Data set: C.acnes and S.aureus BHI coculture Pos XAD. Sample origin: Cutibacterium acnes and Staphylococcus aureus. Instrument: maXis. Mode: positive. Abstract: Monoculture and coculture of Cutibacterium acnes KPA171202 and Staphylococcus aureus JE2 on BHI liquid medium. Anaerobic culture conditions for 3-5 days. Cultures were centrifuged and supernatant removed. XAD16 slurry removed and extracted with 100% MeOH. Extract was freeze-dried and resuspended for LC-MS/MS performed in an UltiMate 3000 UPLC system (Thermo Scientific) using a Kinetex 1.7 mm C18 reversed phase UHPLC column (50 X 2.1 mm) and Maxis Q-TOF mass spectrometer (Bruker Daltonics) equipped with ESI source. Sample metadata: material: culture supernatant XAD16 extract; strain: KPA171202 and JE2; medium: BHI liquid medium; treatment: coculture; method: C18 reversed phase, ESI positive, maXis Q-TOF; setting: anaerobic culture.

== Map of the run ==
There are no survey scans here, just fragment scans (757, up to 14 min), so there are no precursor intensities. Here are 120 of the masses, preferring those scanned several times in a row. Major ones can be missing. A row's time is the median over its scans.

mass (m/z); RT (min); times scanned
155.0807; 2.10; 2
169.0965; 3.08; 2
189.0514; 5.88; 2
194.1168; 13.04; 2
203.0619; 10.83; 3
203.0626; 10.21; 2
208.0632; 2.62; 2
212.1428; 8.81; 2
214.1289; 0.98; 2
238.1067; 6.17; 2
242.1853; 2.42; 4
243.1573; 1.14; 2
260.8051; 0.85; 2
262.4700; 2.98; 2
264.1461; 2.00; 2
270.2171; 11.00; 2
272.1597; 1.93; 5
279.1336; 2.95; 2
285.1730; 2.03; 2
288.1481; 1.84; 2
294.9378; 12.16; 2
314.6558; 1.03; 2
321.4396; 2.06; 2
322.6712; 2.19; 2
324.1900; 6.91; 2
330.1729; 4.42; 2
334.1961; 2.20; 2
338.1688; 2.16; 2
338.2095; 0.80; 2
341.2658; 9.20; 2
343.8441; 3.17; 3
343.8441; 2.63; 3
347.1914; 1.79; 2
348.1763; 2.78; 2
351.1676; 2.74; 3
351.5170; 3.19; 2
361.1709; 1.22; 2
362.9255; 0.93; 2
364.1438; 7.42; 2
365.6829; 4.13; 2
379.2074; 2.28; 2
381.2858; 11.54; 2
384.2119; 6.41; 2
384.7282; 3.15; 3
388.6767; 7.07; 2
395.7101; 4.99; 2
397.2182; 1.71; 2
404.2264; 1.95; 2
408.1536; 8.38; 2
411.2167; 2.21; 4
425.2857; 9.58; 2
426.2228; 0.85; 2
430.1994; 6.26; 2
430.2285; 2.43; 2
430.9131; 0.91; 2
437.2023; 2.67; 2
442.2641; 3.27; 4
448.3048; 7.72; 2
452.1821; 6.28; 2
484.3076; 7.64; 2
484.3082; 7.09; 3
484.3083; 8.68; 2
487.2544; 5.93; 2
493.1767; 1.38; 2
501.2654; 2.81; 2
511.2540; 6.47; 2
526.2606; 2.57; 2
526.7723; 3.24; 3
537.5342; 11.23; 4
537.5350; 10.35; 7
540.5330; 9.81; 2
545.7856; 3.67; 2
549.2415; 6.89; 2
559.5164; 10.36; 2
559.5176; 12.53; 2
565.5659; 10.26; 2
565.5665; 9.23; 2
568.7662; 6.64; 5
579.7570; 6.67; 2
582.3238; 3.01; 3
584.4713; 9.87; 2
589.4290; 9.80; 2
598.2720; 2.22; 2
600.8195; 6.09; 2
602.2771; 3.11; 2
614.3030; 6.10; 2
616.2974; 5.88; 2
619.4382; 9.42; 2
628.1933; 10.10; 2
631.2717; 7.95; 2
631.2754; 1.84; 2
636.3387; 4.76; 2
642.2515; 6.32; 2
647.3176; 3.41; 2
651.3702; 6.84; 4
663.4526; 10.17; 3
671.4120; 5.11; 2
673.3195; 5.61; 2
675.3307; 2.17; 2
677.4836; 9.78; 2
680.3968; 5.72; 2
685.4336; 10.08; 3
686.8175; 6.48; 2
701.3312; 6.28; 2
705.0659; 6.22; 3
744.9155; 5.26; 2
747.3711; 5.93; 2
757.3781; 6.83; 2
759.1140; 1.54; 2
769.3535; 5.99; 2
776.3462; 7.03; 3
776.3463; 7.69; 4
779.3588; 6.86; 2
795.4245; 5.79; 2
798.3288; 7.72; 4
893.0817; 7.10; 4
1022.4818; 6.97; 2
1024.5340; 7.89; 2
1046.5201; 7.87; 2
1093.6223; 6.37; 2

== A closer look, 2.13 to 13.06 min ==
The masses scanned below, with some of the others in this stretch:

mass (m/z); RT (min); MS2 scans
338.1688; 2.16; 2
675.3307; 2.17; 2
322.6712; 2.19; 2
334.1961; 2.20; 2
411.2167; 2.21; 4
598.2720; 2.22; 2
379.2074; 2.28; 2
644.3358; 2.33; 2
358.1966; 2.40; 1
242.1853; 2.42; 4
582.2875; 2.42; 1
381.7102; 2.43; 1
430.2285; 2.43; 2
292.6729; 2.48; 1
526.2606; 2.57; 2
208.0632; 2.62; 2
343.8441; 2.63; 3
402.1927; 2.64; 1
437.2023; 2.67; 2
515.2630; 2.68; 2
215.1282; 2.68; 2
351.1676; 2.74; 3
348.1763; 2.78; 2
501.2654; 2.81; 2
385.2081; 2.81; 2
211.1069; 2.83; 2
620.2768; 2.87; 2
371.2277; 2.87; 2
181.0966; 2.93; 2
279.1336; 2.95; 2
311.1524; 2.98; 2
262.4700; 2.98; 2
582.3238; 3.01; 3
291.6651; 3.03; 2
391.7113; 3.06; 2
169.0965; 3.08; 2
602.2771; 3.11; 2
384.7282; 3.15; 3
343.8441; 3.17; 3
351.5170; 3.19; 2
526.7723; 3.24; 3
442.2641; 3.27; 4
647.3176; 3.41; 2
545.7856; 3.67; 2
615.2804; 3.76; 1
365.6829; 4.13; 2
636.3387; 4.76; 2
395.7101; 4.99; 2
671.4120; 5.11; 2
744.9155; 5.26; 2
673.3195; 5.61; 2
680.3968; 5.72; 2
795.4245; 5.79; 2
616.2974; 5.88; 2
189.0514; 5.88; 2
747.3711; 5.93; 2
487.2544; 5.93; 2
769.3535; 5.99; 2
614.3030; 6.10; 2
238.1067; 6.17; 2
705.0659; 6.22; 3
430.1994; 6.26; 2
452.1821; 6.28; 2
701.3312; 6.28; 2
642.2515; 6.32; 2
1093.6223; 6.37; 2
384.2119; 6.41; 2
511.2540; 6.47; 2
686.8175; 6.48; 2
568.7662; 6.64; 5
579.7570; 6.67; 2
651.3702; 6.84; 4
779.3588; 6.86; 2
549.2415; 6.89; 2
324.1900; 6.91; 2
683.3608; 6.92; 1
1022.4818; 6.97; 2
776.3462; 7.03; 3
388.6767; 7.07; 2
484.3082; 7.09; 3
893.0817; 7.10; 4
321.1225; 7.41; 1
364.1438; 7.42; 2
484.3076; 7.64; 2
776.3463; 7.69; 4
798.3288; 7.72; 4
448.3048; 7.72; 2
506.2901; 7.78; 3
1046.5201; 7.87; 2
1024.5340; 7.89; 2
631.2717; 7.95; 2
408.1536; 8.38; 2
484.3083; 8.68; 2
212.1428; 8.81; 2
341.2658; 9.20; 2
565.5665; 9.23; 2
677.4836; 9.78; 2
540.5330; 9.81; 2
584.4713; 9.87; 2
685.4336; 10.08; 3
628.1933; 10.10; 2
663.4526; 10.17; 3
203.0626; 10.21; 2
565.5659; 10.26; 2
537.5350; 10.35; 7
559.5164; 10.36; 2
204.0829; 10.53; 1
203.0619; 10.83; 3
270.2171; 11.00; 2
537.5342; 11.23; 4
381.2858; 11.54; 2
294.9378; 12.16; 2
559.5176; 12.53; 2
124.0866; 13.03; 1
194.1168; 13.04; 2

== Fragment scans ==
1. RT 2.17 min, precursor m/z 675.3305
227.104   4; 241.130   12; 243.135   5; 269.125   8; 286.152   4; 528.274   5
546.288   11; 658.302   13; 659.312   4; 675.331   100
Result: C27H47N8O12+; most likely C27H46N8O12 as [M+H]+. No structure assigned. (p = 0.87).
Peak assignments: 227.104 C11H11N6+; 243.135 C12H15N6+; 658.302 C27H44N7O12+ (NH3 lost); 659.312 C27H45N7O12+•; 675.331 C27H47N8O12+ precursor
Candidates for C27H46N8O12 [M+H]+, with the chance of each: CC(C)CC(NC(=O)C(CCC(=O)O)NC(=O)C(N)CCCN=C(N)N)C(=O)NC(CCC(=O)O)C(=O)NC(CCC(=O)O)C(=O)O (16%); CCC(C)C(NC(=O)C(CCC(=O)O)NC(=O)C(N)CCCNC(=N)N)C(=O)NC(CCC(=O)O)C(=O)NC(CCC(=O)O)C(=O)O (in silico) (5%); none of these (79%)

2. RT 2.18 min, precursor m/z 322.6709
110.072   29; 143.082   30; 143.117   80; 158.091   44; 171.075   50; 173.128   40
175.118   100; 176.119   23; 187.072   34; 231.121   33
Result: Unknown.

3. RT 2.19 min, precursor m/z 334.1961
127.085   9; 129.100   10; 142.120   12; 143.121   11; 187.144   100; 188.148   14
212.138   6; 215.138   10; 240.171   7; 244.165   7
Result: C14H28N3O6+; most likely C14H27N3O6 as [M+H]+. No structure assigned. (p = 0.90).
Peak assignments: 127.085 C6H11N2O+; 187.144 C9H19N2O2+ (C5H9NO4 lost); 212.138 C10H18N3O2+ (C4H10O4 lost); 215.138 C10H19N2O3+ (C4H9NO3 lost); 240.171 C12H22N3O2+ (C2H6O4 lost); 244.165 C11H22N3O3+ (C3H6O3 lost)

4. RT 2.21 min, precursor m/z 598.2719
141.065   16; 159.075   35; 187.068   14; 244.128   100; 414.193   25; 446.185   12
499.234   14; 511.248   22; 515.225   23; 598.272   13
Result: Low-mass fragments fit 159.075 C6H11N2O3+, 141.065 C6H9N2O2+.

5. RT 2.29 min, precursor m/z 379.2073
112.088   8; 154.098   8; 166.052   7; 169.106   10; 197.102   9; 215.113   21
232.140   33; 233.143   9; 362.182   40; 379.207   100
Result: [M+H]+ of C17H26N6O4; a weak lead is Arg-Gly-Phe, NC(N)=NCCCC(N)C(=O)NCC(=O)NC(Cc1ccccc1)C(=O)O or something close to it. (p = 0.70).
Peak assignments: 154.098 C7H12N3O+; 166.052 C11H6N2+•; 197.102 C8H13N4O2+ (C9H14N2O2 lost); 215.113 C8H15N4O3+ (C9H12N2O lost); 232.140 C8H18N5O3+ (C9H9NO lost); 362.182 C17H24N5O4+ (NH3 lost); 379.207 C17H27N6O4+ precursor

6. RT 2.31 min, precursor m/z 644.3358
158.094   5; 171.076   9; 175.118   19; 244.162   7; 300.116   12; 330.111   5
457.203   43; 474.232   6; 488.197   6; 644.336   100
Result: C26H46N9O10+; most likely C26H45N9O10 as [M+H]+. No structure assigned. (p = 0.79).
Peak assignments: 171.076 C7H11N2O3+; 175.118 C6H15N4O2+; 488.197 C19H30N5O10+ (C7H16N4 lost); 644.336 C26H46N9O10+ precursor

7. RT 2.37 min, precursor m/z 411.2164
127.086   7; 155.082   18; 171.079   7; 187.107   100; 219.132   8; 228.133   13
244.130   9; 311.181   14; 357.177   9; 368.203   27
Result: Low-mass fragments fit 127.086 C6H11N2O+.

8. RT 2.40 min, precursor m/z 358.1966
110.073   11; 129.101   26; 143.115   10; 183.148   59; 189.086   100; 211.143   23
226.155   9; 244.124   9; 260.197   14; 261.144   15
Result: [M+H]+ of C16H27N3O6; a weak lead is Pro-Ile-Glu, CCC(C)C(NC(=O)C1CCCN1)C(=O)NC(CCC(=O)O)C(=O)O or something close to it. (p = 0.50).
Peak assignments: 129.101 C6H13N2O+; 183.148 C10H19N2O+ (C6H9NO5 lost); 189.086 C7H13N2O4+ (C9H15NO2 lost); 211.143 C11H19N2O2+ (C5H9NO4 lost); 226.155 C11H20N3O2+ (C5H8O4 lost); 261.144 C11H21N2O5+ (C5H7NO lost)

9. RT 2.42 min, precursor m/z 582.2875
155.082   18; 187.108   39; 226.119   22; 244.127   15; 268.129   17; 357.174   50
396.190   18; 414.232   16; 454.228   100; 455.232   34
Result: C25H40N7O9+; most likely C25H39N7O9 as [M+H]+. No structure assigned. (p = 0.75).
Peak assignments: 155.082 C7H11N2O2+; 187.108 C8H15N2O3+; 357.174 C15H25N4O6+; 396.190 C22H26N3O4+; 414.232 C18H32N5O6+ (C7H8N2O3 lost); 454.228 C20H32N5O7+ (C5H8N2O2 lost)
Candidates for C25H39N7O9 [M+H]+, with the chance of each: CC(N)C(=O)NCC(=O)N1CCCC1C(=O)N1CC(O)CC1C(=O)NCC(=O)N1CCCC1C(=O)NC(C)C(=O)O (in silico) (16%); none of these (84%)

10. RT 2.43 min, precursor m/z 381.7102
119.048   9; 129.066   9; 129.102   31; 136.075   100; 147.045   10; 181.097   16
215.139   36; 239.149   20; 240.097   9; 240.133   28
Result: Low-mass fragments fit 129.102 C6H13N2O+.

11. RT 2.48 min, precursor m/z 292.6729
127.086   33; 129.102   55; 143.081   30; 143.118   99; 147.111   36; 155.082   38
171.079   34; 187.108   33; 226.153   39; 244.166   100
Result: No annotation.

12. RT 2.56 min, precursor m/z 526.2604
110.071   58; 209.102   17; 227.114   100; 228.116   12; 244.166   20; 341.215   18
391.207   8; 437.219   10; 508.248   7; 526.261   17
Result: [M+H]+ of C22H35N7O8; a weak lead is CC(C)CC(NC(=O)CNC(=O)C(N)CCC(=O)O)C(=O)NC(Cc1cnc[nH]1)C(=O)NC(C)C(=O)O or something close to it. (p = 0.52).
Peak assignments: 110.071 C5H8N3+; 227.114 C9H15N4O3+; 244.166 C11H22N3O3+; 437.219 C15H31N7O8+•; 508.248 C22H34N7O7+ (H2O lost); 526.261 C22H36N7O8+ precursor
Candidates for C22H35N7O8 [M+H]+, with the chance of each: CC(C)CC(NC(=O)CNC(=O)C(N)CCC(=O)O)C(=O)NC(Cc1cnc[nH]1)C(=O)NC(C)C(=O)O (24%); CCC(C)C(NC(=O)CNC(=O)C(N)CCC(=O)O)C(=O)NC(Cc1cnc[nH]1)C(=O)NC(C)C(=O)O (in silico) (3%); none of these (73%)

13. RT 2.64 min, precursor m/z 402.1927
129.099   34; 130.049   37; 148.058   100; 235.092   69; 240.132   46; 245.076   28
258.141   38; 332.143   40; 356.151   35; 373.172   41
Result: Neutral losses: C2H6O to 356.151. Low-mass fragments fit 130.049 C5H8NO3+.

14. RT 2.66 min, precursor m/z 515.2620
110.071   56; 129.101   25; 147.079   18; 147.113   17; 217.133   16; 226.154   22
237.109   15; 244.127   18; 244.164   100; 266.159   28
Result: Unassigned.

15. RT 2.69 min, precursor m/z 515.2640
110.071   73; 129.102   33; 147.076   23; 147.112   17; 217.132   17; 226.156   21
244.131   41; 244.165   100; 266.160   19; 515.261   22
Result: Low-mass fragments fit 147.112 C6H15N2O2+, 129.102 C6H13N2O+. Candidate ion formulas, none certain: C30H35N4O4+, score 0.14.

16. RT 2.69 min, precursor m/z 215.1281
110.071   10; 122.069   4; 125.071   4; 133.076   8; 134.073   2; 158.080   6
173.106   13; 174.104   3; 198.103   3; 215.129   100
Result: The ion is C12H15N4+. This scan alone may not settle the call.

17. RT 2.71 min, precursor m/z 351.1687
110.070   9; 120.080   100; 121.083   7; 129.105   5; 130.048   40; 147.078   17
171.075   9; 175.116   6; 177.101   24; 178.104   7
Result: [M+H]+ of C16H22N4O5; a weak lead is Gly-Phe-Gln, NCC(=O)NC(Cc1ccccc1)C(=O)NC(CCC(N)=O)C(=O)O or something close to it. (p = 0.67).
Peak assignments: 120.080 C8H10N+; 147.078 C8H9N3+•; 171.075 C7H11N2O3+ (C9H12N2O2 lost); 177.101 C10H13N2O+ (C6H10N2O4 lost)

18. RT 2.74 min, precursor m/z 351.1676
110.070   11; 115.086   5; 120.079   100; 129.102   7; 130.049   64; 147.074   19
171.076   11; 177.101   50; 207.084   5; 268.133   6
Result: The ion is C16H23N4O5+. (p = 0.94).
Peak assignments: 110.070 C5H8N3+; 115.086 C5H11N2O+; 129.102 C6H13N2O+; 130.049 C5H8NO3+; 171.076 C7H11N2O3+ (C9H12N2O2 lost); 177.101 C10H13N2O+ (C6H10N2O4 lost)

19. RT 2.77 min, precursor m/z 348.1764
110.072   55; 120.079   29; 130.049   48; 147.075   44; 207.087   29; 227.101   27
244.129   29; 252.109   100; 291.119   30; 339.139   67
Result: Low-mass fragments fit 147.075 C5H11N2O3+, 130.049 C5H8NO3+.

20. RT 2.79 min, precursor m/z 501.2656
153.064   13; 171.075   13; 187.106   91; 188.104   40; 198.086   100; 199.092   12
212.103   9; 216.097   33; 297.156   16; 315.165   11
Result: Best ion formula, uncertain: C21H37N6O8+. (p = 0.55).
Peak assignments: 153.064 C5H7N5O+•; 187.106 C8H15N2O3+; 198.086 C8H12N3O3+; 212.103 C9H14N3O3+; 216.097 C8H14N3O4+; 297.156 C13H21N4O4+; 315.165 C13H23N4O5+ (C8H14N2O3 lost)

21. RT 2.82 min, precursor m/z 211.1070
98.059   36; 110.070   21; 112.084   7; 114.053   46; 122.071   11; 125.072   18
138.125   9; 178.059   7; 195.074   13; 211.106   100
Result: Best ion formula, uncertain: C10H15N2O3+. This scan alone may not settle the call.

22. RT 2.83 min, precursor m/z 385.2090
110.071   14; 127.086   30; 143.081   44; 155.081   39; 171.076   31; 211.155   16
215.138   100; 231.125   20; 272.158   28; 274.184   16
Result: Best ion formula, uncertain: C17H29N4O6+. (p = 0.56).
Peak assignments: 110.071 C5H8N3+; 127.086 C6H11N2O+; 143.081 C6H11N2O2+; 155.081 C7H11N2O2+; 171.076 C7H11N2O3+; 211.155 C10H19N4O+ (C7H10O5 lost); 215.138 C10H19N2O3+ (C7H10N2O3 lost); 231.125 C14H17NO2+•; 272.158 C12H22N3O4+ (C5H7NO2 lost)

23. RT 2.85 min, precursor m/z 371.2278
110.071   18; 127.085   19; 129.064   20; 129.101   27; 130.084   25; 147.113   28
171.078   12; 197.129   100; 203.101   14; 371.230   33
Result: C17H31N4O5+; most likely C17H30N4O5 as [M+H]+. No structure assigned. (p = 0.81).
Peak assignments: 110.071 C5H8N3+; 127.085 C6H11N2O+; 147.113 C6H15N2O2+; 171.078 C10H9N3+•; 197.129 C10H17N2O2+ (C7H14N2O3 lost); 203.101 C8H15N2O4+ (C9H16N2O lost); 371.230 C17H31N4O5+ precursor
Candidates for C17H30N4O5 [M+H]+, with the chance of each: Pyroglutamylisoleucyllysine, CCC(C)C(NC(=O)C1CCC(=O)N1)C(=O)NC(CCCCN)C(=O)O (11%); PyroGlu-Leu-Lys, CC(C)CC(NC(=O)C1CCC(=O)N1)C(=O)NC(CCCCN)C(=O)O (11%); none of these (78%)

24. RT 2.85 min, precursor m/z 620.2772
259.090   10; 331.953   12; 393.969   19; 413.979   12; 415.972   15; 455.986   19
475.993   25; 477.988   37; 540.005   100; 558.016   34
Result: The ion is C25H42N5O13+. This scan alone may not settle the call. Much of the strong signal is not assigned to this ion.

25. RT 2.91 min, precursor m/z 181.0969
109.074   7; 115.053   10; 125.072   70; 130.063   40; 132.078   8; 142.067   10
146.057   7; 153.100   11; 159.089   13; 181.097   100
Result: Best ion formula, uncertain: C9H13N2O2+. This scan alone may not settle the call.

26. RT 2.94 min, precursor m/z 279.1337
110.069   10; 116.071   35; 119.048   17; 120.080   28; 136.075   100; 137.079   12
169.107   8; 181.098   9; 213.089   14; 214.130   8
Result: [M+H]+ of C14H18N2O4; a weak lead is tyrosyl-proline, NC(Cc1ccc(O)cc1)C(=O)N1CCCC1C(=O)O or something close to it. (p = 0.51).
Peak assignments: 116.071 C5H10NO2+ (C9H9NO2 lost); 119.048 C8H7O+ (C6H12N2O3 lost); 120.080 C8H10N+ (C6H9NO4 lost); 136.075 C8H10NO+ (C6H9NO3 lost)

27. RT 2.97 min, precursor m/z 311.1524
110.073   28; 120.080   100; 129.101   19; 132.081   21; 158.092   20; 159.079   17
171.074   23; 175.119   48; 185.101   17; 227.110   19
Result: Low-mass fragments fit 132.081 C9H10N+, 120.080 C8H10N+. Commonly read as 120.080 (phenylalanine immonium), though other structures fit.

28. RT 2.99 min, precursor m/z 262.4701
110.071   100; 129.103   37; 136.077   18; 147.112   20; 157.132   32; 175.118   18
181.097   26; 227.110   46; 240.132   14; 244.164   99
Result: No annotation.

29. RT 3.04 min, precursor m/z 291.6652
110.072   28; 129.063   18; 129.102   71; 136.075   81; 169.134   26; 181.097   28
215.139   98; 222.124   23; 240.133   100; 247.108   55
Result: No confident match or formula.

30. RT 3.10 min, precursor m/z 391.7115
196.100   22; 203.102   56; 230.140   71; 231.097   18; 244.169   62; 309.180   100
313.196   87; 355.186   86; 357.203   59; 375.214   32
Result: Unassigned.

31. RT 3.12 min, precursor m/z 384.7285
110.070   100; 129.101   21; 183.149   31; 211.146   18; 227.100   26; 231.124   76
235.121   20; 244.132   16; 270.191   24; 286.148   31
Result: Low-mass fragments fit 110.070 C5H8N3+. Commonly read as 110.070 (histidine immonium), though other structures fit.

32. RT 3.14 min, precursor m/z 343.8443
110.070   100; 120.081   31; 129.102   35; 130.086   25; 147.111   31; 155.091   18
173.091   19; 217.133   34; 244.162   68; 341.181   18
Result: Low-mass fragments fit 130.086 C6H12NO2+, 129.102 C6H13N2O+, 120.081 C8H10N+, 110.070 C5H8N3+. Commonly read as 120.081 (phenylalanine immonium), 110.070 (histidine immonium), though other structures fit.

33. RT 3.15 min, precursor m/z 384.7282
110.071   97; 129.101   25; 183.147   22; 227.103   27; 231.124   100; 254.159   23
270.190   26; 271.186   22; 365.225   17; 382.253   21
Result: No annotation.

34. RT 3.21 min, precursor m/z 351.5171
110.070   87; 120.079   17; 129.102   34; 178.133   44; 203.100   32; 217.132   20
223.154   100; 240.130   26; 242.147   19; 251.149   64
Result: Low-mass fragments fit 110.070 C5H8N3+. Commonly read as 110.070 (histidine immonium), though other structures fit.

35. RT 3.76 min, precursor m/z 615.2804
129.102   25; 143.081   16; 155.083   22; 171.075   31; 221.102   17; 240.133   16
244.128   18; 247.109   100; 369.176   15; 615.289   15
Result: C26H43N6O9S+; most likely C26H42N6O9S as [M+H]+. No structure assigned. (p = 0.87).
Peak assignments: 129.102 C6H13N2O+; 143.081 C6H11N2O2+; 171.075 C7H11N2O3+; 240.133 C11H18N3O3+; 244.128 C10H18N3O4+; 369.176 C16H25N4O6+
Candidates for C26H42N6O9S [M+H]+, with the chance of each: CSCCC(NC(=O)C1CCCN1C(=O)C(CCC(=O)O)NC(=O)C(CCCCN)NC(=O)C1CCC(=O)N1)C(=O)O (in silico) (21%); none of these (79%)

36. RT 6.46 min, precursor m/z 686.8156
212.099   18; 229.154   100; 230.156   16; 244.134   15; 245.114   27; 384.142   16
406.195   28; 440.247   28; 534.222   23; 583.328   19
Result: Unassigned.

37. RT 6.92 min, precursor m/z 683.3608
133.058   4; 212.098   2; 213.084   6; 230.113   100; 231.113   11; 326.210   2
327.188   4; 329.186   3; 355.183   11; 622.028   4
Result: C38H45F2N8O2+ fits the precursor's mass; [M+H]+ of C38H44F2N8O2. Structure not assigned.
Peak assignments: 230.113 C10H12N7+; 231.113 C13H15N2O2+; 327.188 C17H25F2N2O2+

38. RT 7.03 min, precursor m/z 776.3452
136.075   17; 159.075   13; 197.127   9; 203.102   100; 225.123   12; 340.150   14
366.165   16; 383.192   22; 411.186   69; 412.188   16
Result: C35H50N7O13+; most likely C35H49N7O13 as [M+H]+. No structure assigned. (p = 0.95). Likely class: Polypeptides.
Peak assignments: 136.075 C8H10NO+; 159.075 C6H11N2O3+; 197.127 C10H17N2O2+; 203.102 C8H15N2O4+; 225.123 C11H17N2O3+
Candidates for C35H49N7O13 [M+H]+, with the chance of each: CC(C)CC(NC(=O)C1CCC(=O)N1)C(=O)NC(CC(=O)O)C(=O)NC(C)C(=O)NC(Cc1ccc(O)cc1)C(=O)N1CCCC1C(=O)NC(CO)C(=O)O (in silico) (10%); none of these (90%)

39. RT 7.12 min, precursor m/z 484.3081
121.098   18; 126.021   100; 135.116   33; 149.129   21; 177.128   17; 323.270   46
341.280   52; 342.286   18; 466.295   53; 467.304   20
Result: Tentatively Taurolithocholic acid, CC(CCC(=O)NCCS(=O)(=O)O)C1CCC2C3CCC4CC(O)CCC4(C)C3CCC12C (C26H45NO5S, [M+H]+). (p = 0.50).
Peak assignments: 126.021 C2H8NO3S+; 135.116 C10H15+; 323.270 C24H35+; 466.295 C26H44NO4S+ (H2O lost); 467.304 C26H45NO4S+•
Candidates for C26H45NO5S [M+H]+, with the chance of each: Taurolithocholic acid, CC(CCC(=O)NCCS(=O)(=O)O)C1CCC2C3CCC4CC(O)CCC4(C)C3CCC12C (50%); CC(CCC(=O)NCCS(=O)(=O)O)C1CCC2C3CCC4CC(O)CCC4(C)C3CC(C)C12 (4%); none of these (46%)

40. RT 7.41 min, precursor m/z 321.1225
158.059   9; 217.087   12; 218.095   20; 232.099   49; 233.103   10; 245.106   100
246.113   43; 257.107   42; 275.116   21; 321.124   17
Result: C19H17N2O3+; most likely C19H16N2O3 as [M+H]+. No structure assigned. (p = 1.00).
Peak assignments: 158.059 C10H8NO+ (C9H9NO2 lost); 217.087 C16H11N+•; 218.095 C16H12N+ (C3H5NO3 lost); 232.099 C16H12N2+•; 245.106 C17H13N2+ (C2H4O3 lost); 257.107 C18H13N2+ (CH2O2 + H2O lost); 275.116 C18H15N2O+ (CH2O2 lost); 321.124 C19H17N2O3+ precursor
Candidates for C19H16N2O3 [M+H]+, with the chance of each: O=C(O)C(O)Cc1c(-c2c[nH]c3ccccc23)[nH]c2ccccc12 (in silico) (15%); O=C(O)C(O)C(c1c[nH]c2ccccc12)c1c[nH]c2ccccc12 (in silico) (5%); none of these (80%)

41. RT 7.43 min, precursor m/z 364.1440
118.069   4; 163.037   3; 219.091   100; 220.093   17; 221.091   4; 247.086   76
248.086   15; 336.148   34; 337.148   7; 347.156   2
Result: C24H18N3O+; most likely C24H17N3O as [M+H]+. No structure assigned. (p = 0.98).
Peak assignments: 219.091 C15H11N2+ (C9H7NO lost); 247.086 C16H11N2O+ (C8H7N lost); 336.148 C23H18N3+ (CO lost)

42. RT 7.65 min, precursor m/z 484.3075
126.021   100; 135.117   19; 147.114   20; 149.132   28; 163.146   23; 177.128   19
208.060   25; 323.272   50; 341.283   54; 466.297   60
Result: [M+H]+ of Taurolithocholic acid (C26H45NO5S); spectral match. CC(CCC(=O)NCCS(=O)(=O)O)C1CCC2C3CCC4CC(O)CCC4(C)C3CCC12C The spectrum does not separate it from CC(CCC(=O)NCCS(=O)(=O)O)C1CCC2C3CCC4CCCCC4(C)C3CC(O)C12C.
Peak assignments: 126.021 C2H8NO3S+; 135.117 C10H15+; 149.132 C11H17+; 177.128 C12H17O+; 208.060 C10H10NO4+; 323.272 C24H35+; 341.283 C24H37O+; 466.297 C26H44NO4S+ (H2O lost)

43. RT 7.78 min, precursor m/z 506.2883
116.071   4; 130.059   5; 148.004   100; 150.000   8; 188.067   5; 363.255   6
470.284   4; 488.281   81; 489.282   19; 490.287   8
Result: C26H45NNaO5S+; most likely C26H45NO5S as [M+Na]+. No structure assigned. (p = 0.95).
Peak assignments: 116.071 C5H10NO2+; 148.004 C2H7NNaO3S+; 150.000 C7H4NOS+; 188.067 C9H11NNaO2+; 363.255 C19H39O4S+ (C7H6NNaO lost); 488.281 C26H43NNaO4S+ (H2O lost)
Candidates for C26H45NO5S [M+Na]+, with the chance of each: CC(CCC(=O)NCCS(=O)(=O)O)C1CCC2C3C(O)CC4CCCCC4(C)C3CCC12C (8%); CC(CCC(=O)NCCS(=O)(=O)O)C1CCC2C3CCC4CC(O)CCC4(C)C3CC(C)C12 (4%); none of these (88%)

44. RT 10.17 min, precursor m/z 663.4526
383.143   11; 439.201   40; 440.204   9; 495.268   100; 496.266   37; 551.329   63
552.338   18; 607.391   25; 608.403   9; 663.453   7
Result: Putatively Tris(2,4-di-tert-butylphenyl)phosphate (C42H63O4P, [M+H]+): CC(C)(C)c1ccc(OP(=O)(Oc2ccc(C(C)(C)C)cc2C(C)(C)C)Oc2ccc(C(C)(C)C)cc2C(C)(C)C)c(C(C)(C)C)c1.
Peak assignments: 439.201 C26H32O4P+; 551.329 C34H48O4P+ (C8H16 lost); 552.338 C34H49O4P+•; 607.391 C38H56O4P+ (C4H8 lost); 663.453 C42H64O4P+ precursor

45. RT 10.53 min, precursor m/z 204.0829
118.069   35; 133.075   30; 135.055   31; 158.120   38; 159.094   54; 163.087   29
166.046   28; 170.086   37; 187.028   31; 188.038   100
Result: No annotation.

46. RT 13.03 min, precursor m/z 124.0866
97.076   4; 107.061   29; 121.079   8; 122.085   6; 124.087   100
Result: C6H10N3+; most likely C6H9N3 as [M+H]+. No structure assigned. (p = 0.98).
Peak assignments: 97.076 C5H9N2+ (HCN lost); 107.061 C6H7N2+ (NH3 lost)
Candidates for C6H9N3 [M+H]+, with the chance of each: benzene-1,3,5-triamine, Nc1cc(N)cc(N)c1 (37%); benzene-1,2,4-triamine, Nc1ccc(N)c(N)c1 (20%); 6-methyl-1,4-dihydro-1,3-diazepin-7-imine, CC1=CCN=CNC1=N (6%); none of these (37%)

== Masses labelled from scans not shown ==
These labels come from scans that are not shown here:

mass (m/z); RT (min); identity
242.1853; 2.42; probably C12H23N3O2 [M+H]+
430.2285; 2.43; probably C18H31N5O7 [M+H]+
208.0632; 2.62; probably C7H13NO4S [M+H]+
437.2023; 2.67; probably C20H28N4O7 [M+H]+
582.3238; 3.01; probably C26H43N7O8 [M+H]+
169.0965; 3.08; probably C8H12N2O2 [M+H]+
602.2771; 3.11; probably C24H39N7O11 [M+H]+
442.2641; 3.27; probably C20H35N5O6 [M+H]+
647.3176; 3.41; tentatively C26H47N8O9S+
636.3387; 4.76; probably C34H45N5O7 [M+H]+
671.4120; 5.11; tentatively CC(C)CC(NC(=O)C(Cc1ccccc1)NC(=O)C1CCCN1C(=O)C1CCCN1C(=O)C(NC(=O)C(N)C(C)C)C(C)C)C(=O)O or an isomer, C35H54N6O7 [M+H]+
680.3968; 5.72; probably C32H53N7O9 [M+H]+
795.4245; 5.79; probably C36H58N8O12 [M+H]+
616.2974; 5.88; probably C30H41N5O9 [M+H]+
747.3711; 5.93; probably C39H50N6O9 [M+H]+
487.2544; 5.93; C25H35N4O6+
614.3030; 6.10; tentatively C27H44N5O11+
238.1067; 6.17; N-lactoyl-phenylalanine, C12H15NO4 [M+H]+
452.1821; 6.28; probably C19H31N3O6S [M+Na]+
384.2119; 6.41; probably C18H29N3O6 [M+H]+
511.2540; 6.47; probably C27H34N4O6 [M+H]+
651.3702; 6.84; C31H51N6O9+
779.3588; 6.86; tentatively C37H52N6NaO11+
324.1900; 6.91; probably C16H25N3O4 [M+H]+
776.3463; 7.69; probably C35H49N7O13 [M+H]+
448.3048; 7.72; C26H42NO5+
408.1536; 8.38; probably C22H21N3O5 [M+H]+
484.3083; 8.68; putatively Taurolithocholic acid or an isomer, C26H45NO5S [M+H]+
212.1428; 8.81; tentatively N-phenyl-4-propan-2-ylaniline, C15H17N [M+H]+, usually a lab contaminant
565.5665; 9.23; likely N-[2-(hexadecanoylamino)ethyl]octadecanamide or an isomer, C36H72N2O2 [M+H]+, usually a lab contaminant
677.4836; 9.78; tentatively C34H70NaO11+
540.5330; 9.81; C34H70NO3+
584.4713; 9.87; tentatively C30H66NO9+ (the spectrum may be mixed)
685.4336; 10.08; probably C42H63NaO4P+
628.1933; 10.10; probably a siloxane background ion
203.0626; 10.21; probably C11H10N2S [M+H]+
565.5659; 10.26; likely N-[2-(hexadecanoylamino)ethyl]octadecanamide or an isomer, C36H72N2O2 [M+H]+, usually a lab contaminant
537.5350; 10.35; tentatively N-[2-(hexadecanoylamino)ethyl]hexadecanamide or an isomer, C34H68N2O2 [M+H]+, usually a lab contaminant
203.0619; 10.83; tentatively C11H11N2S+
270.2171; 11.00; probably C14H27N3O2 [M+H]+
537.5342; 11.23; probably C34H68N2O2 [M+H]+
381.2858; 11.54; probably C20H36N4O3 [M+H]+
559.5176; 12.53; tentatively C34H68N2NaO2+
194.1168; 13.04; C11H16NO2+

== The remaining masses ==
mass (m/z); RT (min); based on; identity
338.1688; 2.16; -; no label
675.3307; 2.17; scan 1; probably C27H46N8O12 [M+H]+
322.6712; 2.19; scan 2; no label
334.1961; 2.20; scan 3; probably C14H27N3O6 [M+H]+
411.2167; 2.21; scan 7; no label
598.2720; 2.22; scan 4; no label
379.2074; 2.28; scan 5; tentatively Arg-Gly-Phe or an isomer, C17H26N6O4 [M+H]+
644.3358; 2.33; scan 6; probably C26H45N9O10 [M+H]+
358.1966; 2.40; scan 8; tentatively Pro-Ile-Glu or an isomer, C16H27N3O6 [M+H]+
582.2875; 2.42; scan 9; probably C25H39N7O9 [M+H]+
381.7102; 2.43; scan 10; no label
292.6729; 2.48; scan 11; no label
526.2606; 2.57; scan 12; tentatively CC(C)CC(NC(=O)CNC(=O)C(N)CCC(=O)O)C(=O)NC(Cc1cnc[nH]1)C(=O)NC(C)C(=O)O or an isomer, C22H35N7O8 [M+H]+
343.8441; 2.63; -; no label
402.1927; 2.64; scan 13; no label
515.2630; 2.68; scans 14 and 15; no label
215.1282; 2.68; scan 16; probably C12H15N4+
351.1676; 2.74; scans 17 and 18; tentatively Gly-Phe-Gln or an isomer, C16H22N4O5 [M+H]+
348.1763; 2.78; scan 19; no label
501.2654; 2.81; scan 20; tentatively C21H37N6O8+
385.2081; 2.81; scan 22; tentatively C17H29N4O6+
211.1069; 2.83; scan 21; tentatively C10H15N2O3+
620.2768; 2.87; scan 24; probably C25H42N5O13+ (the spectrum may be mixed)
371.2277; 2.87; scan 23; probably C17H30N4O5 [M+H]+
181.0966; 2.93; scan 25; tentatively C9H13N2O2+
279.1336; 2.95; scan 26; tentatively tyrosyl-proline or an isomer, C14H18N2O4 [M+H]+
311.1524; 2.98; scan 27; no label
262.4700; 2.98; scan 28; no label
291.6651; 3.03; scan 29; no label
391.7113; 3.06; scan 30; no label
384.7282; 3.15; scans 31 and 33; no label
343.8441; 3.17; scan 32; no label
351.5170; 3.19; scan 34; no label
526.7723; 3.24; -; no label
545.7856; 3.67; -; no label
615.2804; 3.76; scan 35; probably C26H42N6O9S [M+H]+
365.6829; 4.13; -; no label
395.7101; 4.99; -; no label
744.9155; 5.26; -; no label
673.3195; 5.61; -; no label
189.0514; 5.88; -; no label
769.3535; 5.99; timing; probably [M+Na]+ of the molecule that gives 747.3711 (C39H50N6O9)
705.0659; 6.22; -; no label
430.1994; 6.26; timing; probably [M+H]+ of the molecule that gives 452.1821 (C19H31N3O6S)
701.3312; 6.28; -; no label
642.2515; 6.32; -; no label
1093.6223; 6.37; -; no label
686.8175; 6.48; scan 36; no label
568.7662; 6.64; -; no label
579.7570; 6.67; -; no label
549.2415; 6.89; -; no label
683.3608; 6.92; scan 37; probably C38H44F2N8O2 [M+H]+
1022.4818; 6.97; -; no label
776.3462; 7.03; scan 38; probably C35H49N7O13 [M+H]+
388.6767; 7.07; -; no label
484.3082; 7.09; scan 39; tentatively Taurolithocholic acid, C26H45NO5S [M+H]+
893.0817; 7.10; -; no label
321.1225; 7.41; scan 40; probably C19H16N2O3 [M+H]+
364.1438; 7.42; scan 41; probably C24H17N3O [M+H]+
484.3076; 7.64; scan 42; putatively Taurolithocholic acid or an isomer, C26H45NO5S [M+H]+
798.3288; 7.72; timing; probably [M+Na]+ of the molecule that gives 776.3463 (C35H49N7O13)
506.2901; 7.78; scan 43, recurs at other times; probably C26H45NO5S [M+Na]+ (perhaps background, or a peak's tail)
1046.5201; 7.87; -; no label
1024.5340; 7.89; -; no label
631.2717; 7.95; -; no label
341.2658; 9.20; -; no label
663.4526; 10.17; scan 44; putatively Tris(2,4-di-tert-butylphenyl)phosphate, C42H63O4P [M+H]+, usually a lab contaminant
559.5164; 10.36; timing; probably [M+Na]+ of the molecule that gives 537.5350 (tentatively N-[2-(hexadecanoylamino)ethyl]hexadecanamide or an isomer), usually a lab contaminant
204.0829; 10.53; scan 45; no label
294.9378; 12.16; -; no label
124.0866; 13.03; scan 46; probably C6H9N3 [M+H]+

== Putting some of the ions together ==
- At 5.93 min, 2 masses probably come from one molecule, C39H50N6O9: 747.3711 [M+H]+ and 769.3535 [M+Na]+.
- At 6.28 min, 2 masses probably come from one molecule, C19H31N3O6S: 452.1821 [M+Na]+ and 430.1994 [M+H]+.
- At 7.69 min, 2 masses probably come from one molecule, C35H49N7O13: 776.3463 [M+H]+ and 798.3288 [M+Na]+.
- At 10.35 min, 2 masses probably come from one molecule, tentatively N-[2-(hexadecanoylamino)ethyl]hexadecanamide or an isomer (C34H68N2O2), usually a lab contaminant: 537.5350 [M+H]+ and 559.5164 [M+Na]+.